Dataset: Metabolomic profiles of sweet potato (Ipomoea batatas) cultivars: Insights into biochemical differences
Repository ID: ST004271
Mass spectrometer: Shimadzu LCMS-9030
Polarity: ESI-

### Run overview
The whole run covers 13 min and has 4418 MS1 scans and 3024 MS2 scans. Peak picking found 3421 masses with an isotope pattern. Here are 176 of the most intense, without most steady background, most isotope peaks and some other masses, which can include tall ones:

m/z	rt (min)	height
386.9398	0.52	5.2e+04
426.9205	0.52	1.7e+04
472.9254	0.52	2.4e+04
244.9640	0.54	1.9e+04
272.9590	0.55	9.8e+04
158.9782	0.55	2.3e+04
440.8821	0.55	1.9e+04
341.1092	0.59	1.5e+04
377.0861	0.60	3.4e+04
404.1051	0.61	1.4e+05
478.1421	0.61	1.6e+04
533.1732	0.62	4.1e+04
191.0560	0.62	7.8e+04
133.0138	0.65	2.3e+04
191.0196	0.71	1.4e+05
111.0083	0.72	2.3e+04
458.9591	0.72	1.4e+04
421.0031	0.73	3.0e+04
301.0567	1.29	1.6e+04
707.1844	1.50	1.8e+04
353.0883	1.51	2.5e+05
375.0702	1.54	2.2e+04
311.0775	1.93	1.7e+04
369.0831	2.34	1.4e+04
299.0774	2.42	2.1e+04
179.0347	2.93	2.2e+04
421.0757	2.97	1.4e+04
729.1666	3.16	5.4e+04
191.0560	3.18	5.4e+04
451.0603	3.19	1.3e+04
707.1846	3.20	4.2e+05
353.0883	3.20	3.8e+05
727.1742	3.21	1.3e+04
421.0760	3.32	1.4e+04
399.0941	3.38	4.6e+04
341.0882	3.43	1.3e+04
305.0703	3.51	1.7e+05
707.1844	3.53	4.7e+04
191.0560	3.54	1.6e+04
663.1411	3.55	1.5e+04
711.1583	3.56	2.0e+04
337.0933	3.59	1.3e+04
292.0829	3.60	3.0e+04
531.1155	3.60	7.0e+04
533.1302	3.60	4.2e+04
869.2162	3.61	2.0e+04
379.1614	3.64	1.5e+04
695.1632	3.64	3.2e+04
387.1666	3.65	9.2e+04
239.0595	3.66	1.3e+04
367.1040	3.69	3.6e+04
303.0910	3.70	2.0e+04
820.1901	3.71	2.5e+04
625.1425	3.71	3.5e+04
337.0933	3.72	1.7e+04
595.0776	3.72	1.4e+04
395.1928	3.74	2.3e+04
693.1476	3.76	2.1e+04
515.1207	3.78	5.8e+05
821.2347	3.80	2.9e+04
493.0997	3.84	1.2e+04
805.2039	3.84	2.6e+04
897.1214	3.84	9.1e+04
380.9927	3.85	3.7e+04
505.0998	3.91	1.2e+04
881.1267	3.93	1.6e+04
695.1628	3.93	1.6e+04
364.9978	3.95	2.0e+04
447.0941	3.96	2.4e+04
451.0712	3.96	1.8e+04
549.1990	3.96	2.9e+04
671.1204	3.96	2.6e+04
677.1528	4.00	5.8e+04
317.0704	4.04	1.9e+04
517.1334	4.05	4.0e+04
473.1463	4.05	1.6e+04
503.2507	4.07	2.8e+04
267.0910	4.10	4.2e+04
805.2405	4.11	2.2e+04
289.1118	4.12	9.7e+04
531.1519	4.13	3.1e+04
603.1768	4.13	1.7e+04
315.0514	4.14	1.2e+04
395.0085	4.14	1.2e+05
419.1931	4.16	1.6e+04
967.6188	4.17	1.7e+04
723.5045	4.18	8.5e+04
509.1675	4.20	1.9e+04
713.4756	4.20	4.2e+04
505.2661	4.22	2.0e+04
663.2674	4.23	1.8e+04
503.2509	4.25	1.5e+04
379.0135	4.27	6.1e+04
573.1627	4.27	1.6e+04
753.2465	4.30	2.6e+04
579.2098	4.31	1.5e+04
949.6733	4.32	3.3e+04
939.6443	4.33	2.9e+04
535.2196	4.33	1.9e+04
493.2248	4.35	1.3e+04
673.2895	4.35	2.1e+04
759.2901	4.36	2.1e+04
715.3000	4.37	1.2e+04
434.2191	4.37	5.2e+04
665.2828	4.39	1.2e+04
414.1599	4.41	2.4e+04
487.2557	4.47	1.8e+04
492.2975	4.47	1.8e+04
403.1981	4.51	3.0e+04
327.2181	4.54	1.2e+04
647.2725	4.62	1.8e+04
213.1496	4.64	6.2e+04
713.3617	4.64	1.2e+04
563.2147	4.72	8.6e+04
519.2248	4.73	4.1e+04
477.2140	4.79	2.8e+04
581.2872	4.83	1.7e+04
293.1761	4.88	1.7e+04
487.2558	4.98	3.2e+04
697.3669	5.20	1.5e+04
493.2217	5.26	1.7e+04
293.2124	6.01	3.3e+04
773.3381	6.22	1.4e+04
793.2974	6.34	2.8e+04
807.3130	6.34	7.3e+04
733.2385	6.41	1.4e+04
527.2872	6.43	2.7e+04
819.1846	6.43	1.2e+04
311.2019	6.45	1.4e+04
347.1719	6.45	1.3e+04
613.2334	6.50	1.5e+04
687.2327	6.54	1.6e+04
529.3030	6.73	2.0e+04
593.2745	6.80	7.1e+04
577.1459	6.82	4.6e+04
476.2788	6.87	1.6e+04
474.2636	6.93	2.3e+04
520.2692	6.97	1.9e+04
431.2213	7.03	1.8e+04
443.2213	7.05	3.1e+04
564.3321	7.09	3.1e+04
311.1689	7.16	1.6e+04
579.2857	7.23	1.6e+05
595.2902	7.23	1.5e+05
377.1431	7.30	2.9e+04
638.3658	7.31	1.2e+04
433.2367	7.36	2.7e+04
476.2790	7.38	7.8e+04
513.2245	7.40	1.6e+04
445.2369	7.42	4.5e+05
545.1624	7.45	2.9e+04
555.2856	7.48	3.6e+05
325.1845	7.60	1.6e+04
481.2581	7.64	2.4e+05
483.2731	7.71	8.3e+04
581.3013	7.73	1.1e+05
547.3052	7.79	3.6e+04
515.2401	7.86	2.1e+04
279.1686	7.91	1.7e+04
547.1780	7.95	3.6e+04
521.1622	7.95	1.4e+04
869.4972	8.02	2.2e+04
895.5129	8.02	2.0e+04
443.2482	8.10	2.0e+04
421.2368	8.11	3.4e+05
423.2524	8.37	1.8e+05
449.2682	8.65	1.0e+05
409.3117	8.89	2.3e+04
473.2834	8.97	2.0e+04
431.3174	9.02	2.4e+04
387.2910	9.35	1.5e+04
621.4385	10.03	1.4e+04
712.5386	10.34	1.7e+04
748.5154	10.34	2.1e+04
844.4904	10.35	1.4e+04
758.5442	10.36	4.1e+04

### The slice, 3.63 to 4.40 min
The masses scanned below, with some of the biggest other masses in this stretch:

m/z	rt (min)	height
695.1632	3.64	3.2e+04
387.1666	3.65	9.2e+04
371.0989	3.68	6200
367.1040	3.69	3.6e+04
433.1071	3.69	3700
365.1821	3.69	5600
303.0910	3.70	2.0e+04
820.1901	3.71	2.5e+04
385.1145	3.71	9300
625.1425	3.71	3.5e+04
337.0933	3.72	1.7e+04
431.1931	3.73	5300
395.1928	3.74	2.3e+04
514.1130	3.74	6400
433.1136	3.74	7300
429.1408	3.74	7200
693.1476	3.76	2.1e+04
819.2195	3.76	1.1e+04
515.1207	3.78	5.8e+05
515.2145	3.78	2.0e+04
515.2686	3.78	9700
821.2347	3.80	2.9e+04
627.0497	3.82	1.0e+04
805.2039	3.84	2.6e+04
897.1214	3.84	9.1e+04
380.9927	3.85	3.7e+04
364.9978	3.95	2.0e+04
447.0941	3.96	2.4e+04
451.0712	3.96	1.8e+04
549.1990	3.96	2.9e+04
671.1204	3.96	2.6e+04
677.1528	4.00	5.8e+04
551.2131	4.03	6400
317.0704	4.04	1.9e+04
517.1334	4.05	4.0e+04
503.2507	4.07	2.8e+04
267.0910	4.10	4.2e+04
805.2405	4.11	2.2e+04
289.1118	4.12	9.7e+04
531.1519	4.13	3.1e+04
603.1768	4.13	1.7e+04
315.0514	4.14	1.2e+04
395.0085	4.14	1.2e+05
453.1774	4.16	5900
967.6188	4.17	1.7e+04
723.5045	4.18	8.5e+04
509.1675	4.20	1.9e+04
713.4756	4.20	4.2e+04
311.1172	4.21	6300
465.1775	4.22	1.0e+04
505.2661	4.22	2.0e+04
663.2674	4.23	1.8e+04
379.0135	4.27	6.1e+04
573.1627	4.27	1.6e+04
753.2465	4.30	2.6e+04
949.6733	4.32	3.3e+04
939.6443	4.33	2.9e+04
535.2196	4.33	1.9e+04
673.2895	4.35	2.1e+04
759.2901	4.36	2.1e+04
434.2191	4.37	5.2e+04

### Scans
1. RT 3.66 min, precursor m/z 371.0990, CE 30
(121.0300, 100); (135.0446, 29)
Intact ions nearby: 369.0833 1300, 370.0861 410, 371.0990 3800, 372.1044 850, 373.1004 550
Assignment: Tentative composition C16H19O10-. Estimated probability 0.81.
Annotated peaks: 135.0446 C8H7O2-; 121.0300 C7H5O2-

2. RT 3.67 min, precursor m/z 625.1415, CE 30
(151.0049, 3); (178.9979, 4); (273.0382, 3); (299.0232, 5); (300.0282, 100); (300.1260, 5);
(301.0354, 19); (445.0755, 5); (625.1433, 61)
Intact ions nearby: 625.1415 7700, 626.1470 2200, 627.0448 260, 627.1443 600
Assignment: [M-H]- of C27H30O17; probably Quercetin 3-O-sophoroside, O=c1c(OC2OC(CO)C(O)C(O)C2OC2OC(CO)C(O)C(O)C2O)c(-c2ccc(O)c(O)c2)oc2cc(O)cc(O)c12 or a near isomer. Estimated probability 0.83. Likely class: Flavonoids.
Candidates for C27H30O17 [M-H]-, with the chance of each: Quercetin 3-O-sophoroside, O=c1c(OC2OC(CO)C(O)C(O)C2OC2OC(CO)C(O)C(O)C2O)c(-c2ccc(O)c(O)c2)oc2cc(O)cc(O)c12 (11%); other (89%)
Annotated peaks: 625.1433 C27H29O17- precursor; 445.0755 C21H17O11-; 301.0354 C15H9O7-; 300.0282 C15H8O7-•

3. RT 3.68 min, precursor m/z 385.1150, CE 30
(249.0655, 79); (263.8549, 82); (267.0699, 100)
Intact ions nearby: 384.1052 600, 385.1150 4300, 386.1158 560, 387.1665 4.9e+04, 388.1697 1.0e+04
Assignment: Tentative composition C17H21O10-. This scan alone may not settle the call. Some main peaks are unassigned, so the spectrum may be mixed.

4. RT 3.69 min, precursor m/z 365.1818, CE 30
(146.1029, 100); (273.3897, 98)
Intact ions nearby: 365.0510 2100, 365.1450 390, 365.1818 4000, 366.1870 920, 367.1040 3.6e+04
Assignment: Tentative composition C16H29O9-. This scan alone may not settle the call. Some main peaks are unassigned, so the spectrum may be mixed.

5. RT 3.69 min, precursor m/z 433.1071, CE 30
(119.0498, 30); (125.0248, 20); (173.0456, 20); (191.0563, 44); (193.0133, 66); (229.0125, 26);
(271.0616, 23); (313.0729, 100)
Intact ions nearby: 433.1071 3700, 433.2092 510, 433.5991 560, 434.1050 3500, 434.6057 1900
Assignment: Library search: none. No confident formula. By mass alone: 173.0456 C7H9O5-, 125.0248 C6H5O3-.

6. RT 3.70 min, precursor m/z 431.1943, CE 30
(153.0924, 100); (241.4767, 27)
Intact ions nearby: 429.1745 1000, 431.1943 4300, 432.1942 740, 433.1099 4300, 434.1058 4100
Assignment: Tentative composition C20H31O10-. This scan alone may not settle the call. Estimated probability 0.90.
Annotated peaks: 153.0924 C9H13O2-

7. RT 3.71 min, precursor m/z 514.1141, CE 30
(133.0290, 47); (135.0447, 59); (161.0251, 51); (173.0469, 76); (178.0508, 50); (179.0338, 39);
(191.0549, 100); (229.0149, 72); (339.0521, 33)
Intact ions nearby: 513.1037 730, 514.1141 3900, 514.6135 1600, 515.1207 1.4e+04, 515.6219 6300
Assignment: Reads as multiply charged ion. Another ion of the same compound would help confirm this. Estimated probability 0.90.

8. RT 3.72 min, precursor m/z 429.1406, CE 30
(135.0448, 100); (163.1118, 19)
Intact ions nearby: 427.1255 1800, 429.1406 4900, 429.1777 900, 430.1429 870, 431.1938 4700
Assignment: [M-H]- of C19H26O11; a weak lead is Bungeiside C, CC(=O)c1ccc(OC2OC(COC3OCC(O)C(O)C3O)C(O)C(O)C2O)cc1 or something close to it. Estimated probability 0.54.
Candidates for C19H26O11 [M-H]-, with the chance of each: Bungeiside C, CC(=O)c1ccc(OC2OC(COC3OCC(O)C(O)C3O)C(O)C(O)C2O)cc1 (8%); CC(=O)c1ccc(OC2OC(COC3OCC(O)(CO)C3O)C(O)C(O)C2O)cc1 (7%); other (85%)
Annotated peaks: 163.1118 C11H15O-; 135.0448 C8H7O2-

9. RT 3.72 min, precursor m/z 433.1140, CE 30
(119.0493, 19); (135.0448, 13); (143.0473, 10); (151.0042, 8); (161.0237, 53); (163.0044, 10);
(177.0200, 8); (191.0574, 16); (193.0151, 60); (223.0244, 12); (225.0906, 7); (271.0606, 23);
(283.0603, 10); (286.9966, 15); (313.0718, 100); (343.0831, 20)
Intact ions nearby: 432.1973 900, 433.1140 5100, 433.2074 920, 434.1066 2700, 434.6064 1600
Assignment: [M-H]- of C21H22O10; probably Hemiphloin, O=C1CC(c2ccc(O)cc2)Oc2cc(O)c(C3OC(CO)C(O)C(O)C3O)c(O)c21 or a near isomer. Estimated probability 0.73.
Candidates for C21H22O10 [M-H]-, with the chance of each: Hemiphloin, O=C1CC(c2ccc(O)cc2)Oc2cc(O)c(C3OC(CO)C(O)C(O)C3O)c(O)c21 (17%); 8-C-Glucosylnaringenin, O=C1CC(c2ccc(O)cc2)Oc2c1c(O)cc(O)c2C1OC(CO)C(O)C(O)C1O (14%); other (69%)
Annotated peaks: 343.0831 C18H15O7- (loss of C3H6O3); 313.0718 C17H13O6-; 283.0603 C16H11O5-; 271.0606 C15H11O5-; 223.0244 C10H7O6-; 177.0200 C9H5O4-; 161.0237 C9H5O3-; 135.0448 C8H7O2-; 119.0493 C8H7O-

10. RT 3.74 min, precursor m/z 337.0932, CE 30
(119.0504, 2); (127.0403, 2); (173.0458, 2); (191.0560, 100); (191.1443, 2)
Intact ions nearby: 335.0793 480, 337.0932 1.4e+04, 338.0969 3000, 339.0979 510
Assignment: [M-H]- of C16H18O8; probably O=C(C=Cc1ccc(O)cc1)OC1CC(O)(C(=O)O)CC(O)C1O or a near isomer. Estimated probability 0.81. Likely class: Organooxygen compounds.
Candidates for C16H18O8 [M-H]-, with the chance of each: O=C(C=Cc1ccc(O)cc1)OC1CC(O)(C(=O)O)CC(O)C1O (28%); O=C(C=Cc1ccc(O)cc1)OC1(C(=O)O)CC(O)C(O)C(O)C1 (13%); 4-P-Coumaroylquinic acid, O=C(C=Cc1ccc(O)cc1)OC1C(O)CC(O)(C(=O)O)CC1O (3%); O=C(C=Cc1ccc(O)cc1)OC(=O)C1(O)CC(O)C(O)C(O)C1 (3%); other (53%)
Annotated peaks: 191.0560 C7H11O6-

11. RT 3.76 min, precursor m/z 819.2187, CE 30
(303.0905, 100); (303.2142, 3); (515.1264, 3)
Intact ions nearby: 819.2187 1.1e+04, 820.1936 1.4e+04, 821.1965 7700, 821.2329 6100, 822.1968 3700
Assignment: Tentative composition C34H43O23-. This scan alone may not settle the call.

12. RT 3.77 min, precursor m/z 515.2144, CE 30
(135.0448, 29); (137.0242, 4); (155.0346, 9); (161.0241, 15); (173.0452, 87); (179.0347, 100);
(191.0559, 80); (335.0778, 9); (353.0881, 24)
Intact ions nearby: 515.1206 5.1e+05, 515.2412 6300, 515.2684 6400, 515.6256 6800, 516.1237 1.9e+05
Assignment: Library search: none. Candidate ion formulas, none certain: C24H35O12- 0.94. Top candidate: [M-H]- of C24H36O12. Assuming C24H35O12-: fragment formulas: 353.0881 C16H17O9-, 191.0559 C7H11O6-, 179.0347 C9H7O4-, 173.0452 C7H9O5-, 161.0241 C9H5O3-, 155.0346 C7H7O4-, 135.0448 C8H7O2-. The spectrum may be mixed.

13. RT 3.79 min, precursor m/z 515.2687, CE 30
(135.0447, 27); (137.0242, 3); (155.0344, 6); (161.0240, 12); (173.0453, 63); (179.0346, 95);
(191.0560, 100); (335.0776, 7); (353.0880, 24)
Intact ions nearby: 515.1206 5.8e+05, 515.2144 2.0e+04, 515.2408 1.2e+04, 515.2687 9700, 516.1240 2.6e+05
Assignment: Reads as multiply charged ion. Another ion of the same compound would help confirm this. Estimated probability 0.90. The spectrum may be mixed.

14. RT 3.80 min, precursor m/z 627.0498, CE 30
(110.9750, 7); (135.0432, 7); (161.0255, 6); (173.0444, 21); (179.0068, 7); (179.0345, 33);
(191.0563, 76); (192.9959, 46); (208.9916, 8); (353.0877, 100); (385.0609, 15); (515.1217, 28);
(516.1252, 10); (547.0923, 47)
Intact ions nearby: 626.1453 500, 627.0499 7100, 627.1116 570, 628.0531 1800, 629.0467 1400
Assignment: Likely formula C25H24O15S2 ([M-H]-, ion C25H23O15S2-). Estimated probability 0.82.
Annotated peaks: 547.0923 C25H23O12S- (loss of SO3); 208.9916 C9H5O4S-; 192.9959 C9H5O3S-; 179.0345 C9H7O4-; 173.0444 C7H9O5-; 110.9750 CH3O4S-

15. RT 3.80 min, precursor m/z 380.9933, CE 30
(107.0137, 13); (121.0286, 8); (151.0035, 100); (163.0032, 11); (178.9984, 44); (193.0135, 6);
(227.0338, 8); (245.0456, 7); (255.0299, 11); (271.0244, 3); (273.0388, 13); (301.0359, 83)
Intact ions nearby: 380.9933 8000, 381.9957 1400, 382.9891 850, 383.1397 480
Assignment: [M-H]- of C15H10O10S; a weak lead is quercetin 3'-sulfate, O=c1c(O)c(-c2ccc(O)c(OS(=O)(=O)O)c2)oc2cc(O)cc(O)c12 or something close to it. Estimated probability 0.52.
Annotated peaks: 301.0359 C15H9O7- (loss of SO3); 245.0456 C13H9O5-; 227.0338 C13H7O4-; 193.0135 C9H5O5-; 121.0286 C7H5O2-

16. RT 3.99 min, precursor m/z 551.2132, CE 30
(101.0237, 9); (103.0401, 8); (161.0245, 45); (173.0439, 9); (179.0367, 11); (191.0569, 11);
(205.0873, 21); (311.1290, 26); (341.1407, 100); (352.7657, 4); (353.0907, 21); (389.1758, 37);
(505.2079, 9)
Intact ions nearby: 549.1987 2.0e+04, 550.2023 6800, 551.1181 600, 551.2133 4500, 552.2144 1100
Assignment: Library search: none. No confident formula. By mass alone: 103.0401 C4H7O3-, 101.0237 C4H5O3-.

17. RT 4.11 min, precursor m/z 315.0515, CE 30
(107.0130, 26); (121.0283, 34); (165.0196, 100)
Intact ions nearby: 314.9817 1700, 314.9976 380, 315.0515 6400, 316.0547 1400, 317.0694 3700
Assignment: [M-H]- of C16H12O7; a weak lead is Rhamnetin, COc1cc(O)c2c(=O)c(O)c(-c3ccc(O)c(O)c3)oc2c1 or something close to it. Estimated probability 0.52.
Candidates for C16H12O7 [M-H]-, with the chance of each: Rhamnetin, COc1cc(O)c2c(=O)c(O)c(-c3ccc(O)c(O)c3)oc2c1 (48%); COc1cc(O)c2c(=O)c(O)c(-c3cc(O)cc(O)c3)oc2c1 (3%); other (49%)
Annotated peaks: 165.0196 C8H5O4-

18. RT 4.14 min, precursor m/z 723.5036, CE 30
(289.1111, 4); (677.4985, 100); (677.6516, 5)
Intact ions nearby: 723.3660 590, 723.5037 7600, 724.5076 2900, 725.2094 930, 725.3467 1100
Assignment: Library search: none. No confident formula.

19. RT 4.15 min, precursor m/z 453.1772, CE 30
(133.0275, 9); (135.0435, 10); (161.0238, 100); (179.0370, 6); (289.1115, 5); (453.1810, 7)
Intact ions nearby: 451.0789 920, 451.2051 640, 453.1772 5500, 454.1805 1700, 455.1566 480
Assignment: Tentative composition C22H29O10-. Another ion of the same compound would help confirm this. Estimated probability 0.62.
Annotated peaks: 453.1810 C22H29O10- precursor; 161.0238 C9H5O3-

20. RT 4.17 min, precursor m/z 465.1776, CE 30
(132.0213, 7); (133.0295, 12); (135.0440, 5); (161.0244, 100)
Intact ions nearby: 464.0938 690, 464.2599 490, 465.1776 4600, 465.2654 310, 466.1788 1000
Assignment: Likely formula C23H30O10 ([M-H]-, ion C23H29O10-). Estimated probability 0.82.
Annotated peaks: 161.0244 C9H5O3-; 135.0440 C8H7O2-; 133.0295 C8H5O2-

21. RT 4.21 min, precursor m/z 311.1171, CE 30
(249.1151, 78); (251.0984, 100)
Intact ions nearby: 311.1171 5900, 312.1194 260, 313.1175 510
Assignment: Tentative composition C12H23O7S-. This scan alone may not settle the call. Some main peaks are unassigned, so the spectrum may be mixed.

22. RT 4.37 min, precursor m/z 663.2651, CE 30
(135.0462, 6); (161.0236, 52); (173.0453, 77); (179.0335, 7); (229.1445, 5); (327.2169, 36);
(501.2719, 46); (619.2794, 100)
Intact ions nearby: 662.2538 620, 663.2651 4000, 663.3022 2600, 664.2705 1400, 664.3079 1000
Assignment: Tentative composition C33H43O14-. Estimated probability 0.80.
Annotated peaks: 327.2169 C18H31O5-; 229.1445 C12H21O4-; 173.0453 C7H9O5-; 161.0236 C9H5O3-

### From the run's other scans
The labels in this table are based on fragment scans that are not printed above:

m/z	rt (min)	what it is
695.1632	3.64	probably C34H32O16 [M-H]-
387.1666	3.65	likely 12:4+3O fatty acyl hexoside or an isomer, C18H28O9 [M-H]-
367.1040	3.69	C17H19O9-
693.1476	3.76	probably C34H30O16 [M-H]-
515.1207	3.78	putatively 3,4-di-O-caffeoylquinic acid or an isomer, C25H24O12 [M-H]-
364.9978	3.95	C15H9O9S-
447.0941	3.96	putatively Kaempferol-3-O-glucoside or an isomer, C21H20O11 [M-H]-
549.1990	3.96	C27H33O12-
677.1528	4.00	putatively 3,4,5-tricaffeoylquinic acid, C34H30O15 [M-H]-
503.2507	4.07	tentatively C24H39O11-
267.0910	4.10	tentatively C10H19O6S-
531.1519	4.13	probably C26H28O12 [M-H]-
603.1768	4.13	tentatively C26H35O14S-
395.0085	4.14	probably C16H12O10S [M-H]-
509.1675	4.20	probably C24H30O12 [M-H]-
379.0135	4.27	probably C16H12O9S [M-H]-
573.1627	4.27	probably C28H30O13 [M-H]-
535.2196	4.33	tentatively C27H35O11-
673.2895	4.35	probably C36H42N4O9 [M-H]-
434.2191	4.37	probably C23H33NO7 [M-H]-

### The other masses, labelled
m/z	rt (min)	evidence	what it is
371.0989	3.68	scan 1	tentatively C16H19O10-
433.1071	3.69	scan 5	unknown
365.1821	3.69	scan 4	tentatively C16H29O9- (the spectrum may be mixed)
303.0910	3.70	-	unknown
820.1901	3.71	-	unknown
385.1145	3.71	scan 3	tentatively C17H21O10- (the spectrum may be mixed)
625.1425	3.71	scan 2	likely Quercetin 3-O-sophoroside or an isomer, C27H30O17 [M-H]-
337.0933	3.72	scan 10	likely O=C(C=Cc1ccc(O)cc1)OC1CC(O)(C(=O)O)CC(O)C1O or an isomer, C16H18O8 [M-H]-
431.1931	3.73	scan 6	tentatively C20H31O10-
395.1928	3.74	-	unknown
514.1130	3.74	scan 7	probably a multiply charged ion
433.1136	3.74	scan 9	likely Hemiphloin or an isomer, C21H22O10 [M-H]-
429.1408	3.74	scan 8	tentatively Bungeiside C or an isomer, C19H26O11 [M-H]-
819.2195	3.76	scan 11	tentatively C34H43O23-
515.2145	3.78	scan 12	unknown
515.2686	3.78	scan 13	probably a multiply charged ion
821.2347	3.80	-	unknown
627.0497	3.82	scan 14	probably C25H24O15S2 [M-H]-
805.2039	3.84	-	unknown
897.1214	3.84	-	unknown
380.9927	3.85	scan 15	tentatively quercetin 3'-sulfate or an isomer, C15H10O10S [M-H]-
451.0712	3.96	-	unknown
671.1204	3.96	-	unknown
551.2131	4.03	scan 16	unknown
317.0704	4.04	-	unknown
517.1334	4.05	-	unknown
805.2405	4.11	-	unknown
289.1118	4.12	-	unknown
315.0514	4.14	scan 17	tentatively Rhamnetin or an isomer, C16H12O7 [M-H]-
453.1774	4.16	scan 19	tentatively C22H29O10-
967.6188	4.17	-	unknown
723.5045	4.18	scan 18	unknown
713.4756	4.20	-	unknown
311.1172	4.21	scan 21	tentatively C12H23O7S- (the spectrum may be mixed)
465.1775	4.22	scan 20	probably C23H30O10 [M-H]-
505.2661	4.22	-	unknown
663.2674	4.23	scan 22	tentatively C33H43O14-
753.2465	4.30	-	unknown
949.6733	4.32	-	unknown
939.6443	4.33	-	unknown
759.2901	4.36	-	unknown